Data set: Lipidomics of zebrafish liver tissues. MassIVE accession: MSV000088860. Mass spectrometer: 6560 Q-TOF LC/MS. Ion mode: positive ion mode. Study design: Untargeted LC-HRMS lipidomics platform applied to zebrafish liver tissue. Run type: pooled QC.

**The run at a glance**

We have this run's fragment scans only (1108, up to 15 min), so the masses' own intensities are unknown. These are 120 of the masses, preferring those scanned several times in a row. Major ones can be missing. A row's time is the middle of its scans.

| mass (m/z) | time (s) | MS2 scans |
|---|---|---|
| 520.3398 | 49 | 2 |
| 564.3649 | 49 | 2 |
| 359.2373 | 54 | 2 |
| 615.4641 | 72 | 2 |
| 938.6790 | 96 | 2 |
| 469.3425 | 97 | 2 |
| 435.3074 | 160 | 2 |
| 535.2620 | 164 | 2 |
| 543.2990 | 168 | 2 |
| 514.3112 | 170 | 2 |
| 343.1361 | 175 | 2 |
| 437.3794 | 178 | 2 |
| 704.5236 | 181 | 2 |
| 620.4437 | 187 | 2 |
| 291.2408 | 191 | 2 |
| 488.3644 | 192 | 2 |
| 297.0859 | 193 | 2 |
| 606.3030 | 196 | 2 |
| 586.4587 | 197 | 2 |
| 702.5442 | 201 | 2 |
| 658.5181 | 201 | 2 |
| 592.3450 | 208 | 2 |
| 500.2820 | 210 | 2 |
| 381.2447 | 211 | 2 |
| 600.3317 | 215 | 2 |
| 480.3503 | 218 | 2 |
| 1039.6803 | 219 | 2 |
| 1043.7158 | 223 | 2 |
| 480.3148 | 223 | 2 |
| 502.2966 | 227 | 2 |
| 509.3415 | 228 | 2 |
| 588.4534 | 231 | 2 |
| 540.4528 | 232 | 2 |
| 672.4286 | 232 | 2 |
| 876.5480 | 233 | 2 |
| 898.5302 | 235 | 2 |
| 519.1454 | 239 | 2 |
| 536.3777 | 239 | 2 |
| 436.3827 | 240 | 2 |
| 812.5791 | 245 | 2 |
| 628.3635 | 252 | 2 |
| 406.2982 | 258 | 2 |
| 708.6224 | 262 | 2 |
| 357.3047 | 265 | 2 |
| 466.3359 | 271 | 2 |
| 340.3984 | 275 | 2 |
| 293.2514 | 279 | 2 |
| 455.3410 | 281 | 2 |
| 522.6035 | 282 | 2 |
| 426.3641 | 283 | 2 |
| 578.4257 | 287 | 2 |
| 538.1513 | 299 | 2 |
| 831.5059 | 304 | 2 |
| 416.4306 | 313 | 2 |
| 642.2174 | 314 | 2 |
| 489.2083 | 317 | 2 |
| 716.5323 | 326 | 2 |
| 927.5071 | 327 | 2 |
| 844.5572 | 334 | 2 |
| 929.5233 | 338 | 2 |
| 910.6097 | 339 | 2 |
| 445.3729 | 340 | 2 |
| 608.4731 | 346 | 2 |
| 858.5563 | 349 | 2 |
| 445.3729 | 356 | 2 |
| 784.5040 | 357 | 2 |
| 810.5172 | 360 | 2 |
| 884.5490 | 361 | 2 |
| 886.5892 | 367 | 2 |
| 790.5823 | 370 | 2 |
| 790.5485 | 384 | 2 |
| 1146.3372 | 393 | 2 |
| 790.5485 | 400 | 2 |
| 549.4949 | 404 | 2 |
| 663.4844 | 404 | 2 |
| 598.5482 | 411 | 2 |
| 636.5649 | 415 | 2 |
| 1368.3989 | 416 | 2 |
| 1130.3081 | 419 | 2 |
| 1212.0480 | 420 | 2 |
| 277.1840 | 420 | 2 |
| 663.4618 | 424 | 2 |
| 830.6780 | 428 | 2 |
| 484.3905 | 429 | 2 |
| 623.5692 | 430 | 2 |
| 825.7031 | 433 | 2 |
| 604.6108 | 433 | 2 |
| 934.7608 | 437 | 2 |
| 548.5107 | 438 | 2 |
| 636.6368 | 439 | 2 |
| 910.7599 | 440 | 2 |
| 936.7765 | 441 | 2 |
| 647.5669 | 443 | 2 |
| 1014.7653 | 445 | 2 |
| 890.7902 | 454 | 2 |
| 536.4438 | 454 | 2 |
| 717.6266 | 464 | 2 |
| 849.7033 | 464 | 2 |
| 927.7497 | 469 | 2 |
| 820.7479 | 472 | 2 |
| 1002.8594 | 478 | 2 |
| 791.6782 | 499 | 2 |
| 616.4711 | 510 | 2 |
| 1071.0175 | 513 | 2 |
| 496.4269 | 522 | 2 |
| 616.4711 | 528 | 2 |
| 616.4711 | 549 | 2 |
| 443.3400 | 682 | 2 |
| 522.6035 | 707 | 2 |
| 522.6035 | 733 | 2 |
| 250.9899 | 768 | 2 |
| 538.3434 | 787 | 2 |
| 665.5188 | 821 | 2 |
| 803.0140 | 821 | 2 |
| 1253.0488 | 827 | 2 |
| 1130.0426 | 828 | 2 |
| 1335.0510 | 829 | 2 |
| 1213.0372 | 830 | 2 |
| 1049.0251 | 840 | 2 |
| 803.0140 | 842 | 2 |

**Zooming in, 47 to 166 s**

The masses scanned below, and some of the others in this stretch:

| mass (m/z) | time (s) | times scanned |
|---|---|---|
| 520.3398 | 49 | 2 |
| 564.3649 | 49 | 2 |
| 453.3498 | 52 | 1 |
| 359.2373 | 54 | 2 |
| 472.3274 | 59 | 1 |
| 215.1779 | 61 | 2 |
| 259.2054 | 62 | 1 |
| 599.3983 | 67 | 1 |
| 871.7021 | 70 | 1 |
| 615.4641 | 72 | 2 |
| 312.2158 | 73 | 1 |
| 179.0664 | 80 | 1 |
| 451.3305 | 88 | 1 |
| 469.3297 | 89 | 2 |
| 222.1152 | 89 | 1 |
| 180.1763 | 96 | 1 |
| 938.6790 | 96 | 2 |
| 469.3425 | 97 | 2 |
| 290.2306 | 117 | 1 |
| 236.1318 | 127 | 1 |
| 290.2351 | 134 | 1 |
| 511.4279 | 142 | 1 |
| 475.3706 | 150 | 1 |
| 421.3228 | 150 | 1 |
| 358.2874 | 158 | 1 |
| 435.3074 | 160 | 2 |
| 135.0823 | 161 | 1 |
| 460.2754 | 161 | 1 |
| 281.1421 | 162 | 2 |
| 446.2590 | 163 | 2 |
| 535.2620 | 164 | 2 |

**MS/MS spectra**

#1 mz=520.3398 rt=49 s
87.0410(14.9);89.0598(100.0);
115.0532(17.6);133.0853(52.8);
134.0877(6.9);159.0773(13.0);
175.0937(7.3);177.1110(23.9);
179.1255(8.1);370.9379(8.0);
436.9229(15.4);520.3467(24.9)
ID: C22H46O12, seen as [M+NH4]+; assigned to undecaethylene glycol, OCCOCCOCCOCCOCCOCCOCCOCCOCCOCCOCCO. Likely class: Organooxygen compounds.
Ranked candidates for C22H46O12 [M+NH4]+: undecaethylene glycol, OCCOCCOCCOCCOCCOCCOCCOCCOCCOCCOCCO (0.93) | none of these (0.07)
Assigned peaks: 177.1110 = C8H17O4+ | 133.0853 = C6H13O3+ | 115.0532 = C9H7+ | 89.0598 = C4H9O2+

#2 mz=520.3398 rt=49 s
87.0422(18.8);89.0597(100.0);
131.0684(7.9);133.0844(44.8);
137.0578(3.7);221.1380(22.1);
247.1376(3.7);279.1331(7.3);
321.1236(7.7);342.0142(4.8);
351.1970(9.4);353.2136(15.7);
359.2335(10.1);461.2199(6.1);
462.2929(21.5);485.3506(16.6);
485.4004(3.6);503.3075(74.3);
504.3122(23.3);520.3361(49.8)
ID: [M+NH4]+ of C22H46O12, probably undecaethylene glycol, OCCOCCOCCOCCOCCOCCOCCOCCOCCOCCOCCO. This scan alone may not settle the call.
Ranked candidates for C22H46O12 [M+NH4]+: undecaethylene glycol, OCCOCCOCCOCCOCCOCCOCCOCCOCCOCCOCCO (0.90) | none of these (0.10)
Assigned peaks: 520.3361 = C22H50NO12+ (precursor) | 503.3075 = C22H47O12+ (NH3 lost) | 221.1380 = C10H21O5+ | 89.0597 = C4H9O2+

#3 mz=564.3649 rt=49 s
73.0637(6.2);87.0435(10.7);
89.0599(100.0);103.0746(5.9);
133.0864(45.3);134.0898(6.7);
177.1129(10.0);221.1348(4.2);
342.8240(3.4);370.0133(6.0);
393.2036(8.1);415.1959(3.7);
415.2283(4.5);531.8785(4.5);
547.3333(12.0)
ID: C24H50O13, seen as [M+NH4]+; assigned to dodecaethylene glycol, OCCOCCOCCOCCOCCOCCOCCOCCOCCOCCOCCOCCO.
Ranked candidates for C24H50O13 [M+NH4]+: dodecaethylene glycol, OCCOCCOCCOCCOCCOCCOCCOCCOCCOCCOCCOCCO (0.94) | none of these (0.06)
Assigned peaks: 547.3333 = C24H51O13+ (NH3 lost) | 177.1129 = C8H17O4+ | 133.0864 = C6H13O3+ | 103.0746 = C5H11O2+ | 89.0599 = C4H9O2+ | 87.0435 = C4H7O2+ | 73.0637 = C4H9O+

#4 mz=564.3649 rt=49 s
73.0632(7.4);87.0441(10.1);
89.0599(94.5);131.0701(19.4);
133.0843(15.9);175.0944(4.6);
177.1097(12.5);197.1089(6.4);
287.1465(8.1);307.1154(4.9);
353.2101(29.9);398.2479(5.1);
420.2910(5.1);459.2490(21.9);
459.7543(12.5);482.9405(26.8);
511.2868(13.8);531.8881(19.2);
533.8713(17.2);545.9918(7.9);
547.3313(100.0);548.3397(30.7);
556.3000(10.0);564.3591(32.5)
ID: [M+NH4]+ of C24H50O13, probably dodecaethylene glycol, OCCOCCOCCOCCOCCOCCOCCOCCOCCOCCOCCOCCO.
Ranked candidates for C24H50O13 [M+NH4]+: dodecaethylene glycol, OCCOCCOCCOCCOCCOCCOCCOCCOCCOCCOCCOCCO (0.78) | none of these (0.22)
Assigned peaks: 564.3591 = C24H54NO13+ (precursor) | 547.3313 = C24H51O13+ (NH3 lost) | 307.1154 = C16H19O6+ | 131.0701 = C6H11O3+ | 89.0599 = C4H9O2+ | 87.0441 = C4H7O2+

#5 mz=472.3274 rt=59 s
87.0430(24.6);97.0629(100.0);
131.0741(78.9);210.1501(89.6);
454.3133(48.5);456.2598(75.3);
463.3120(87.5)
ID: Losses from the precursor: H2O to 454.3133. Small ions: 87.0430 C4H7O2+. No confident formula. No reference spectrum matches.

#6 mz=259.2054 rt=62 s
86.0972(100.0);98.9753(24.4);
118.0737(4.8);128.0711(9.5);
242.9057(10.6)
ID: No confident formula. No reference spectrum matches.

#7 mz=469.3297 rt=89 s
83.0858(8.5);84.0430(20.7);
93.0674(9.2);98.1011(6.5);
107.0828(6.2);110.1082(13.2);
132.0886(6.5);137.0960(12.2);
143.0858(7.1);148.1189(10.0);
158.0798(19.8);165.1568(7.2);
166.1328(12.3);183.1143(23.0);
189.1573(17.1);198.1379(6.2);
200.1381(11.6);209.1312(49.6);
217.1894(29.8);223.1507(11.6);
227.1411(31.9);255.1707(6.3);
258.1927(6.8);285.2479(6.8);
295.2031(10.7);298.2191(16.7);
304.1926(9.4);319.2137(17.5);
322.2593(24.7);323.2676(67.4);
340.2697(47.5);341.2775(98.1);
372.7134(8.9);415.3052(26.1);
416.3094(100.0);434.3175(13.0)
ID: Losses from the precursor: C6H10O4 to 323.2676. Small ions: 143.0858 C11H11+, 83.0858 C6H11+. No confident formula. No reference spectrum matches.

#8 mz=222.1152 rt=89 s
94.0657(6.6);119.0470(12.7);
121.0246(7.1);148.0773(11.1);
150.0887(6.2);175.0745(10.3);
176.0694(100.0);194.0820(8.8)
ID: Likely formula C12H15NO3 ([M+H]+, ion C12H16NO3+).
Assigned peaks: 194.0820 = C10H12NO3+ (C2H4 lost) | 176.0694 = C10H10NO2+ (C2H6O lost) | 175.0745 = C11H11O2+ (CH5NO lost) | 94.0657 = C6H8N+ (C6H8O3 lost)

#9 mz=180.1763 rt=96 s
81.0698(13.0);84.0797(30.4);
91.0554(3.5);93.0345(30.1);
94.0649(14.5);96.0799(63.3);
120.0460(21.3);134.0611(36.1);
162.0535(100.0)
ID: Likely formula C12H21N ([M+H]+, ion C12H22N+). Much of the strong signal is not assigned to this ion.

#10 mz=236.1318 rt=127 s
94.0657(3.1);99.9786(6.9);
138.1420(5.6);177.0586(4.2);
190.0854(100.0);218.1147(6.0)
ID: Likely formula C13H17NO3 ([M+H]+, ion C13H18NO3+). This scan alone may not settle the call.
Assigned peaks: 190.0854 = C11H12NO2+ (C2H6O lost)

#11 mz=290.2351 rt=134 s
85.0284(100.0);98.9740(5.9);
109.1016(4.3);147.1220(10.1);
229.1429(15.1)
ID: Small ions: 85.0284 C4H5O2+. Ranked ion formulas (unconfirmed): C15H32NO4+, score 0.41. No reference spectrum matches.

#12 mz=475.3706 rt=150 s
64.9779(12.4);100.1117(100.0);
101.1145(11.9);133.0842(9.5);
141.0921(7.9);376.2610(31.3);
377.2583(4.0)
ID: Small ions: 100.1117 C6H14N+. Ranked ion formulas (unconfirmed): C32H47N2O+, score 0.10. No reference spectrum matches.

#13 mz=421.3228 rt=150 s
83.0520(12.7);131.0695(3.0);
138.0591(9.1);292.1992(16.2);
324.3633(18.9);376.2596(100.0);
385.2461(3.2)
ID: Best ion formula, uncertain: C23H41N4O3+. This scan alone may not settle the call.
Assigned peaks: 376.2596 = C21H34N3O3+ (C2H7N lost)

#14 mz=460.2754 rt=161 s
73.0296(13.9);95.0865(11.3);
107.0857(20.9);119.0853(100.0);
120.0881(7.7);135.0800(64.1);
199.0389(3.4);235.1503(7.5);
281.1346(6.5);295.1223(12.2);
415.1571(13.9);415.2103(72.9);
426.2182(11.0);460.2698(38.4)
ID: Best ion formula, uncertain: C26H38NO6+.
Assigned peaks: 460.2698 = C26H38NO6+ (precursor) | 415.2103 = C24H31O6+ (C2H7N lost) | 135.0800 = C9H11O+ | 119.0853 = C9H11+ | 107.0857 = C8H11+ | 95.0865 = C7H11+

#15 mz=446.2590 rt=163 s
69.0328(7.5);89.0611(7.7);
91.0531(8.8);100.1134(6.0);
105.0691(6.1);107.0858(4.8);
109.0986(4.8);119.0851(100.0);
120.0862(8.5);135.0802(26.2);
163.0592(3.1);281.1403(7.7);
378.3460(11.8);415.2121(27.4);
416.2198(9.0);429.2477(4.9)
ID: Likely formula C25H32O6 ([M+NH4]+, ion C25H36NO6+).
Ranked candidates for C25H32O6 [M+NH4]+: Cc1ccc(C2OC(C(O)CO)C3OC(c4ccc(C)c(C)c4)OC(C)C3O2)cc1C (0.13) | Cc1ccc(C2OC3COC(c4ccc(C(C)C)cc4)OC3C(C(O)CO)O2)cc1C (0.09) | Cc1ccc(C2OCC3OC(c4ccc(C(C)C)cc4)OC(C(O)CO)C3O2)cc1C (0.05) | none of these (0.73)
Assigned peaks: 415.2121 = C24H31O6+ (CH5N lost) | 135.0802 = C9H11O+ | 119.0851 = C9H11+ | 107.0858 = C8H11+ | 105.0691 = C8H9+ | 91.0531 = C7H7+ | 69.0328 = C4H5O+

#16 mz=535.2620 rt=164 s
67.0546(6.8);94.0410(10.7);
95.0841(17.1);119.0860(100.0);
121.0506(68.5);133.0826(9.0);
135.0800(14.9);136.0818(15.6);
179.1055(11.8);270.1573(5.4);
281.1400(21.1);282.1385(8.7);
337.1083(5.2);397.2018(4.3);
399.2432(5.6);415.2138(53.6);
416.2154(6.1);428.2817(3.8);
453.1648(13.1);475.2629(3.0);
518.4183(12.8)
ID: Small ions: 119.0860 C9H11+, 67.0546 C5H7+. No confident formula. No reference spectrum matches.

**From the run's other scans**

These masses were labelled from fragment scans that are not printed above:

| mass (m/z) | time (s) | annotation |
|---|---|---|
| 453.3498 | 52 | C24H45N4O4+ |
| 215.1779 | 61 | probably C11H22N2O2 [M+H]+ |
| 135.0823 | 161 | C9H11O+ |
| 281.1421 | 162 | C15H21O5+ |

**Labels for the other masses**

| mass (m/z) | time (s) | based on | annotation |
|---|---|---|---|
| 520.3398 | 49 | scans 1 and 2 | undecaethylene glycol, C22H46O12 [M+NH4]+, usually a lab contaminant |
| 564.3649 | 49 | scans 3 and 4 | dodecaethylene glycol, C24H50O13 [M+NH4]+, usually a lab contaminant |
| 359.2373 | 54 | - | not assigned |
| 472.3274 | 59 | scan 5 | not assigned |
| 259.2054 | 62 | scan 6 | not assigned |
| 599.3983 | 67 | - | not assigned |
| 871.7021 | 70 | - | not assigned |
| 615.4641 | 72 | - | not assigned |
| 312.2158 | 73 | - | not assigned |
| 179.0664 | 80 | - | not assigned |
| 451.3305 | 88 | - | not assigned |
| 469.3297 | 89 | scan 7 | not assigned |
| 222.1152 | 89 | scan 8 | probably C12H15NO3 [M+H]+ |
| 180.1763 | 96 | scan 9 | probably C12H21N [M+H]+ (the spectrum may be mixed) |
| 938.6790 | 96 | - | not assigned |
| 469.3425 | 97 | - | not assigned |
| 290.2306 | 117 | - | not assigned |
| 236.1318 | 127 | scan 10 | probably C13H17NO3 [M+H]+ |
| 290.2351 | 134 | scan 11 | not assigned |
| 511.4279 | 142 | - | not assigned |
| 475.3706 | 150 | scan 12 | not assigned |
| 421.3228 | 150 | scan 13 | tentatively C23H41N4O3+ |
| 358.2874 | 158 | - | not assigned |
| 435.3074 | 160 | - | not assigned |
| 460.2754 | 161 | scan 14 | tentatively C26H38NO6+ |
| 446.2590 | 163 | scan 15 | probably C25H32O6 [M+NH4]+ |
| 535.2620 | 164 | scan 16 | not assigned |